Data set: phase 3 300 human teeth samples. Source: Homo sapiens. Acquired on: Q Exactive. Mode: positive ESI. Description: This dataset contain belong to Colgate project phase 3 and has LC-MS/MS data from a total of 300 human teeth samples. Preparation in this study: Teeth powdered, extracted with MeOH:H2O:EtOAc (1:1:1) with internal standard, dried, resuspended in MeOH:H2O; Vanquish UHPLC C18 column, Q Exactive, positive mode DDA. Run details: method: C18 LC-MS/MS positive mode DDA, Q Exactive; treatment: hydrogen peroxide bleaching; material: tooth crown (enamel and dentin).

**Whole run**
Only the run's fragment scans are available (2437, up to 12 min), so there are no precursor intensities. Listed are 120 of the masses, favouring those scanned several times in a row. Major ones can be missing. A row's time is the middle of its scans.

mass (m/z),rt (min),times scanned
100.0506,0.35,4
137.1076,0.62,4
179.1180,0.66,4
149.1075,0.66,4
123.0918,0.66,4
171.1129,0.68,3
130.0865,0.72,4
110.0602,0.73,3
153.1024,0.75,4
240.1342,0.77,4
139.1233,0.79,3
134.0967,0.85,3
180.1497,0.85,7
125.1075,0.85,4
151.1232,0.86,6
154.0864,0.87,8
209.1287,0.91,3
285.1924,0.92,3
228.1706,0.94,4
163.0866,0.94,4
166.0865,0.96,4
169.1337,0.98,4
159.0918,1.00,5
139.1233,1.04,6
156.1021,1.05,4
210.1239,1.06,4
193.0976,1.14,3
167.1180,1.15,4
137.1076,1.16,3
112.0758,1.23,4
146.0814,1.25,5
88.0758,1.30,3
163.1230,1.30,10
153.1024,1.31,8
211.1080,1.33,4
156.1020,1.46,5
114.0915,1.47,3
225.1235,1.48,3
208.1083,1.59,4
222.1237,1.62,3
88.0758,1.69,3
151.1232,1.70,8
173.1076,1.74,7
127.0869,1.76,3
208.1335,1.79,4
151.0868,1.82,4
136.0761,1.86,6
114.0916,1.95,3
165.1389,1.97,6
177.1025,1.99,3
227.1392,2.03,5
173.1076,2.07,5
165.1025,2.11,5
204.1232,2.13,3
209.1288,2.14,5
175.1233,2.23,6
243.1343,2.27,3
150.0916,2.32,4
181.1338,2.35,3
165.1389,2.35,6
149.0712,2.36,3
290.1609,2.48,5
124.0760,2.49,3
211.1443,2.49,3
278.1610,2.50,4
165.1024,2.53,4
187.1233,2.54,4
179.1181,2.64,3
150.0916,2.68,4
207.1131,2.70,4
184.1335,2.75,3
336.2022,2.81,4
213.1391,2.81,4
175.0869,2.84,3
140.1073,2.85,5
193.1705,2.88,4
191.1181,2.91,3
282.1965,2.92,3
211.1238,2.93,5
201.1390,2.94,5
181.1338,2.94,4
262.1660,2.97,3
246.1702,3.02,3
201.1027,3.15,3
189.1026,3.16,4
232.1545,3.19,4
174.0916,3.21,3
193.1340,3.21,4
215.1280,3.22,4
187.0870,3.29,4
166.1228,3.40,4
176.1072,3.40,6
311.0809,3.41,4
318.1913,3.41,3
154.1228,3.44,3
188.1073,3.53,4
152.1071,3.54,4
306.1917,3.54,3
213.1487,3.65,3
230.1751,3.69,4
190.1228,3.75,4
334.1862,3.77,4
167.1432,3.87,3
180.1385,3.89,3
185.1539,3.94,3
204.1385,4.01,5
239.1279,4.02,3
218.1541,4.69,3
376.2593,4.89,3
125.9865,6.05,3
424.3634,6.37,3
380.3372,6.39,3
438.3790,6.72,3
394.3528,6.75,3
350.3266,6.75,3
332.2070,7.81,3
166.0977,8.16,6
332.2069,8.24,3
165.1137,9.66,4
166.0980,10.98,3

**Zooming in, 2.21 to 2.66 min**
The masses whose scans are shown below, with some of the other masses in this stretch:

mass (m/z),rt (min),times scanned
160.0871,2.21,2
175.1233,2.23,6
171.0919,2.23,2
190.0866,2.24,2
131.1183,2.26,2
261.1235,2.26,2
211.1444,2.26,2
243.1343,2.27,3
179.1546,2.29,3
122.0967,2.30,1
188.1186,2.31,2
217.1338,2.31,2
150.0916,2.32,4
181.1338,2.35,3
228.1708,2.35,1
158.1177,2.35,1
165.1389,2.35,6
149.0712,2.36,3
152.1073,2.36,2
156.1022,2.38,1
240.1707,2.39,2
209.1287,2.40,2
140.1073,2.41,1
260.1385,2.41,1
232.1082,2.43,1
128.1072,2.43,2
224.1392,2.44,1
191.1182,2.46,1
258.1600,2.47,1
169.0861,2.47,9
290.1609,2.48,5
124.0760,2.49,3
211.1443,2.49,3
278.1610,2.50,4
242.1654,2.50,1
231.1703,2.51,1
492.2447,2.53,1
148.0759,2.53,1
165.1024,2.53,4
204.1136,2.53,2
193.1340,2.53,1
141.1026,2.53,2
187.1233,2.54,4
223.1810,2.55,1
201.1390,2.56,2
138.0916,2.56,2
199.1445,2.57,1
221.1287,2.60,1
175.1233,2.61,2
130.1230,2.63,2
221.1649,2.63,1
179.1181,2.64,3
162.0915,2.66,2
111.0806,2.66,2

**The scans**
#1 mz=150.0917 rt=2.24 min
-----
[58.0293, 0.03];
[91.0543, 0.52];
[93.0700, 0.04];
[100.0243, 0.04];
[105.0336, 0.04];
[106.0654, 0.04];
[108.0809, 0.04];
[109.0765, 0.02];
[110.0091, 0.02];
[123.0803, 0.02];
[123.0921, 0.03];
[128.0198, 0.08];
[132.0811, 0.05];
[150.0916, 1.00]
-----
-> Composition C9H12NO+; not identified further. Likely class: Benzene and substituted derivatives.

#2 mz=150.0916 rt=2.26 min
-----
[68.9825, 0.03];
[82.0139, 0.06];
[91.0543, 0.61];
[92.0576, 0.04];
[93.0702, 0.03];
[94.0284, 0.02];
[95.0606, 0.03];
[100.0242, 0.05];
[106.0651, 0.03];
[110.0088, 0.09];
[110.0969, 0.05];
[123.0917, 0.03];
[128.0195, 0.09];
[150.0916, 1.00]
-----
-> Composition C9H12NO+; not identified further. Likely class: Benzene and substituted derivatives.

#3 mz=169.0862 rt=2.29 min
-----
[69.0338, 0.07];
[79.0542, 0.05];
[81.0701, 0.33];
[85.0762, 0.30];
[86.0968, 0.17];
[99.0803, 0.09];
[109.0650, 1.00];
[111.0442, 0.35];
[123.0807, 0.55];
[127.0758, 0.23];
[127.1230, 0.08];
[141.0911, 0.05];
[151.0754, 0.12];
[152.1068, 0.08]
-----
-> Formula only (level 4): ion C9H13O3+; adduct uncertain.

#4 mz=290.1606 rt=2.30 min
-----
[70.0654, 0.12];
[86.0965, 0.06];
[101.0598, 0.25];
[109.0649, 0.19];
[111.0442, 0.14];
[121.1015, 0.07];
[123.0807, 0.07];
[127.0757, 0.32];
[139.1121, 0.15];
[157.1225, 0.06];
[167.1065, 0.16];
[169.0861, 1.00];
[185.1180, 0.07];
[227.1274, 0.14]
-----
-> Likely formula C13H20O6 ([M+NH4]+, ion C13H24NO6+).
Candidates for C13H20O6 [M+NH4]+, with the chance of each:
  6,8-dioxotridecanedioic acid, O=C(O)CCCCC(=O)CC(=O)CCCCC(=O)O: 0.05
  CCC1CC(=O)OC(C)CC(=O)OC(C)CC(=O)O1: 0.03
  CC(C)(CC(=O)CC(=O)CC(C)(C)C(=O)O)C(=O)O (in silico): 0.03
  none of these: 0.89

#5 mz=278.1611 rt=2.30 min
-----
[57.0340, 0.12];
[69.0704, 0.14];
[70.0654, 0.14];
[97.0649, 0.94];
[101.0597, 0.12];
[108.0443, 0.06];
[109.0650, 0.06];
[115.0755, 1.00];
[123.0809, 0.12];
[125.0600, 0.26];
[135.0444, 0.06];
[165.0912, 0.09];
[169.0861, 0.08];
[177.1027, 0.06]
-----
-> Likely formula C12H20O6 ([M+NH4]+, ion C12H24NO6+).

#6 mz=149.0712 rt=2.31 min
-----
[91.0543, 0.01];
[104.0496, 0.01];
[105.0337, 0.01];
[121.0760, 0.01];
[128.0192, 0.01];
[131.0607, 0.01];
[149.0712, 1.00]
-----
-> Composition C8H9N2O+; not identified further.

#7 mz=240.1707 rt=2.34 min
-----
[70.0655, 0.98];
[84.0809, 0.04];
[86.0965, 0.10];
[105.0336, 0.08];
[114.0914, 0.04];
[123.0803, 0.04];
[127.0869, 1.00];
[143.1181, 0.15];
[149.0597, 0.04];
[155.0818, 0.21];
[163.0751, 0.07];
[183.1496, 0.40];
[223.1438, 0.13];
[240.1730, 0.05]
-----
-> Composition C12H22N3O2+; not identified further. Likely class: Carboxylic acids and derivatives.

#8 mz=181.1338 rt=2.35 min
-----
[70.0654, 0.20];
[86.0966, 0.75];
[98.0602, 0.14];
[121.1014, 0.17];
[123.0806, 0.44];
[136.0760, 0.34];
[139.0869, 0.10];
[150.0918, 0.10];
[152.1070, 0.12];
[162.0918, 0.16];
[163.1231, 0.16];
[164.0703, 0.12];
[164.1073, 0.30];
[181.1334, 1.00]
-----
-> Composition C10H17N2O+; not identified further.

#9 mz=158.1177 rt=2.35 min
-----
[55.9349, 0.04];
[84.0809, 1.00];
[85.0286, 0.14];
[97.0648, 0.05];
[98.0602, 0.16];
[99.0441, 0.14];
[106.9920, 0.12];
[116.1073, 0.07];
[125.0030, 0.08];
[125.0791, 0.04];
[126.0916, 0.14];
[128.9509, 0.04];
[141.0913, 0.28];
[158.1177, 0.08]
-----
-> Composition C8H16NO2+; not identified further.

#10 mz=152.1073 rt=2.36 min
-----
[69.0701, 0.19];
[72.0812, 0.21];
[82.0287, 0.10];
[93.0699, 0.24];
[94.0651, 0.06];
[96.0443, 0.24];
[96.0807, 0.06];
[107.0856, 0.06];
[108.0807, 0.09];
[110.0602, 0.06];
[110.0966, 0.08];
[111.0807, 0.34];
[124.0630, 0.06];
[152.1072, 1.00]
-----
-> Composition C9H14NO+; not identified further.

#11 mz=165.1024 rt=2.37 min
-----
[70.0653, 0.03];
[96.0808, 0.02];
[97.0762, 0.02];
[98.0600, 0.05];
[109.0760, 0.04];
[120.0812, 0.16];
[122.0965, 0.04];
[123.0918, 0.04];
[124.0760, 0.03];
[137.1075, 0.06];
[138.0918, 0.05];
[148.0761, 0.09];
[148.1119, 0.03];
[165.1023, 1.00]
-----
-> Composition C9H13N2O+; not identified further.

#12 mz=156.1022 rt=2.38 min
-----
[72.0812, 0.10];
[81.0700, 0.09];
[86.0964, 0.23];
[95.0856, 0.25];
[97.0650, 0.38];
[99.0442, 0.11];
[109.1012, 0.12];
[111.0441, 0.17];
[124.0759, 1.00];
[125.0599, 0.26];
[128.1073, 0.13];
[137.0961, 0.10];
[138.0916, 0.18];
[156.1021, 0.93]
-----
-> Likely formula C8H13NO2 ([M+H]+, ion C8H14NO2+).

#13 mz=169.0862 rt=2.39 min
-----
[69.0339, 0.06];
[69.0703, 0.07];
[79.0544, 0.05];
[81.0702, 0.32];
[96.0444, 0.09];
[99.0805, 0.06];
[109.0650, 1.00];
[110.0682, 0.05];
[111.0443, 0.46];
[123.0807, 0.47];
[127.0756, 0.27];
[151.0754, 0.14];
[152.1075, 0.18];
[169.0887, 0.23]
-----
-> Composition C9H13O3+; not identified further.

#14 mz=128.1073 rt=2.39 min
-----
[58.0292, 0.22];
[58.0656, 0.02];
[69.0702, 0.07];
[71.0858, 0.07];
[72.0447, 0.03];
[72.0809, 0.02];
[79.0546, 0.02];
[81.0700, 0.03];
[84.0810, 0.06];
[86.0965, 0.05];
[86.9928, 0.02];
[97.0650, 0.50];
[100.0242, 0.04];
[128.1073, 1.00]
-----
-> Composition C7H14NO+; not identified further.

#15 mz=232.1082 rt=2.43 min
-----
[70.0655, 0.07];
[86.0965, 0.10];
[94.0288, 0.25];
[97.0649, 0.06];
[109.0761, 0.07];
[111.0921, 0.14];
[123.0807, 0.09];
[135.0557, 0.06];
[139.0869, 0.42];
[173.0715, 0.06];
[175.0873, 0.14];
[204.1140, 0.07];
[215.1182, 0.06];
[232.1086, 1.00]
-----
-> Likely formula C12H13N3O2 ([M+H]+, ion C12H14N3O2+).

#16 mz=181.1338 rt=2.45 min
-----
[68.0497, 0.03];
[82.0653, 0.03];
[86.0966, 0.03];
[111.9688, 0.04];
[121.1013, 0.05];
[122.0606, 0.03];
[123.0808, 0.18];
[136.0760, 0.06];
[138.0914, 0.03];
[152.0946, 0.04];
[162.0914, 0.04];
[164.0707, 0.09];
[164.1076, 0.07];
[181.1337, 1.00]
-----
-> Composition C10H17N2O+; not identified further.

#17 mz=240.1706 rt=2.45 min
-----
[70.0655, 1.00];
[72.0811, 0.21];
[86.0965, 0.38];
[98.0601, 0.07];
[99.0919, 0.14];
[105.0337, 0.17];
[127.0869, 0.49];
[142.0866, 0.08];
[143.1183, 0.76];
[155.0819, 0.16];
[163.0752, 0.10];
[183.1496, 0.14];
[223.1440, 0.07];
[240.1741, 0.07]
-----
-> Composition C12H22N3O2+; not identified further. Likely class: Carboxylic acids and derivatives.

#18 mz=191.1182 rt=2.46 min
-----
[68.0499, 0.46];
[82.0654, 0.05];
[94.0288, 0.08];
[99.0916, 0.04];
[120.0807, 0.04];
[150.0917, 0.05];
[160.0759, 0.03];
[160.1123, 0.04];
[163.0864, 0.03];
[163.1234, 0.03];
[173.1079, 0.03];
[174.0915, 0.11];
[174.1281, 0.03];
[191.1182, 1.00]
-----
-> Composition C11H15N2O+; not identified further.

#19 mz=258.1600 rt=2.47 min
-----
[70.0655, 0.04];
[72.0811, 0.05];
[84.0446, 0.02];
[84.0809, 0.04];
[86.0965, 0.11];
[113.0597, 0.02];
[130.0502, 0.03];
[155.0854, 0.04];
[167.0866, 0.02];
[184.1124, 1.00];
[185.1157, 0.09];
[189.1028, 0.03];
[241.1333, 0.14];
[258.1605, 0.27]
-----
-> Best ion formula, uncertain: C15H20N3O+.

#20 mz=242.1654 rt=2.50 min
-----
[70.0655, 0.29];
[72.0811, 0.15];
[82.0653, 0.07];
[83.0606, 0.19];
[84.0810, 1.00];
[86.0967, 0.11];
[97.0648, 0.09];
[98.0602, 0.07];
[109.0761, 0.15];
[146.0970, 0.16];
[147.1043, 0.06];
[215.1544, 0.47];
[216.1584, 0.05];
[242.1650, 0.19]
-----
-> Best ion formula, uncertain: C15H20N3+.

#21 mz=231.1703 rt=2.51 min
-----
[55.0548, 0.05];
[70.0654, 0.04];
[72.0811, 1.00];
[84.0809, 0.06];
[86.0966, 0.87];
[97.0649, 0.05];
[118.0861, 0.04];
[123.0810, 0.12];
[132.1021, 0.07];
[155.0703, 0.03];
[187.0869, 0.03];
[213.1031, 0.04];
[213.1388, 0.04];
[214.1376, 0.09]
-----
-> [M+H]+ of C11H22N2O3. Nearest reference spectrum ValylIsoleucine, CCC(C)C(NC(=O)C(N)C(C)C)C(=O)O; the fit is partial, so an isomer is as likely. (Organic acids and derivatives / Carboxylic acids and derivatives)

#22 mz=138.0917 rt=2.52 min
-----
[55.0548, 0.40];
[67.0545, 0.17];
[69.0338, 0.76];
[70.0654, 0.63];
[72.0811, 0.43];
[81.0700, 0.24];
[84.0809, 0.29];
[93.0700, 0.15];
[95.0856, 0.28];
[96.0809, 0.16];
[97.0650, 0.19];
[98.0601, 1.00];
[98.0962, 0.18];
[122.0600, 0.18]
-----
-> Composition C8H12NO+; not identified further.

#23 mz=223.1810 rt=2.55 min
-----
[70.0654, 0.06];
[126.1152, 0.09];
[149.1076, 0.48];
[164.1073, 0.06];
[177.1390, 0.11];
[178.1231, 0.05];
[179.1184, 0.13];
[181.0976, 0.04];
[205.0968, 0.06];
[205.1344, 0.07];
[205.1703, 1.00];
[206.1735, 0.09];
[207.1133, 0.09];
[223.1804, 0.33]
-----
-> Likely formula C13H22N2O ([M+H]+, ion C13H23N2O+).

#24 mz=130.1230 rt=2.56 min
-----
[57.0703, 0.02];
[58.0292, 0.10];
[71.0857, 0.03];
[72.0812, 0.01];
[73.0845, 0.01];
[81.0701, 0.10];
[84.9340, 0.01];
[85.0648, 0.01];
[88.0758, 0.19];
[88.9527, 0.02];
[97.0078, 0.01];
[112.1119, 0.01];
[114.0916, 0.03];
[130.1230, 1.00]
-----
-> Likely formula C7H15NO ([M+H]+, ion C7H16NO+). Likely class: Fatty Acyls.
Candidates for C7H15NO [M+H]+, with the chance of each:
  N,4-dimethylpentanamide, CNC(=O)CCC(C)C (in silico): 0.17
  hexanoyl(methanidyl)azanium, [CH2-][NH2+]C(=O)CCCCC: 0.07
  none of these: 0.76

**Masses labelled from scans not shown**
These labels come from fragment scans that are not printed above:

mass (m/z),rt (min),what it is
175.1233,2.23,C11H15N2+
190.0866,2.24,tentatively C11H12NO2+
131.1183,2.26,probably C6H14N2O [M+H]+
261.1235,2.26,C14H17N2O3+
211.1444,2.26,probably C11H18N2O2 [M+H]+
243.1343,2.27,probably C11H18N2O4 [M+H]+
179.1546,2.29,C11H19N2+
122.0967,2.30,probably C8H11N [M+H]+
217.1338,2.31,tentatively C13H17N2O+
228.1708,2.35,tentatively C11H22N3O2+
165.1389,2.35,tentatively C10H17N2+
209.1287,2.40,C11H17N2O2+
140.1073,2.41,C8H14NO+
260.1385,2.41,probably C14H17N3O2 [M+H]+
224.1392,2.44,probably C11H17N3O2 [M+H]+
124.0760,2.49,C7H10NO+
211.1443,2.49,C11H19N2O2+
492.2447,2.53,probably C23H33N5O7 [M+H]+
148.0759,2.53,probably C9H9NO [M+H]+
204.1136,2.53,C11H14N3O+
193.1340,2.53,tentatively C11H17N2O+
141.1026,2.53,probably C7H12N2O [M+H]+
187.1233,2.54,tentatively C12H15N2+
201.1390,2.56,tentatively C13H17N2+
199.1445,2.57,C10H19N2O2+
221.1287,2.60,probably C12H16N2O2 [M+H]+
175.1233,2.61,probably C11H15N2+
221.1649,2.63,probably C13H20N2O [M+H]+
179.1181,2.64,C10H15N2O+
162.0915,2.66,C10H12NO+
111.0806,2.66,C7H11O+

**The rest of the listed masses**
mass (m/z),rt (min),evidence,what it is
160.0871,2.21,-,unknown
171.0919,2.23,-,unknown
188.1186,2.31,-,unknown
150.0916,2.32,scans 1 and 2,C9H12NO+
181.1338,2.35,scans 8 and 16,C10H17N2O+
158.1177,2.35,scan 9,C8H16NO2+
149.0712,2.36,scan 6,C8H9N2O+
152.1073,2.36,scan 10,C9H14NO+
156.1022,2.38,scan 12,probably C8H13NO2 [M+H]+
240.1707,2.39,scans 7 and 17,C12H22N3O2+
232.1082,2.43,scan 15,probably C12H13N3O2 [M+H]+
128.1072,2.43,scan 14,C7H14NO+
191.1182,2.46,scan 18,C11H15N2O+
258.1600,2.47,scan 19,tentatively C15H20N3O+
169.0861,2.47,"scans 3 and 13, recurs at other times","C9H13O3+ (perhaps background, or a peak's tail)"
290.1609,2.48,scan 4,probably C13H20O6 [M+NH4]+
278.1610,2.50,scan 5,probably C12H20O6 [M+NH4]+
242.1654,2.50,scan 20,tentatively C15H20N3+
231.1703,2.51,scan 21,"tentatively ValylIsoleucine or an isomer, C11H22N2O3 [M+H]+"
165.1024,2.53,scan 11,C9H13N2O+
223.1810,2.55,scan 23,probably C13H22N2O [M+H]+
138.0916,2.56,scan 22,C8H12NO+
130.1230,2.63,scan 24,probably C7H15NO [M+H]+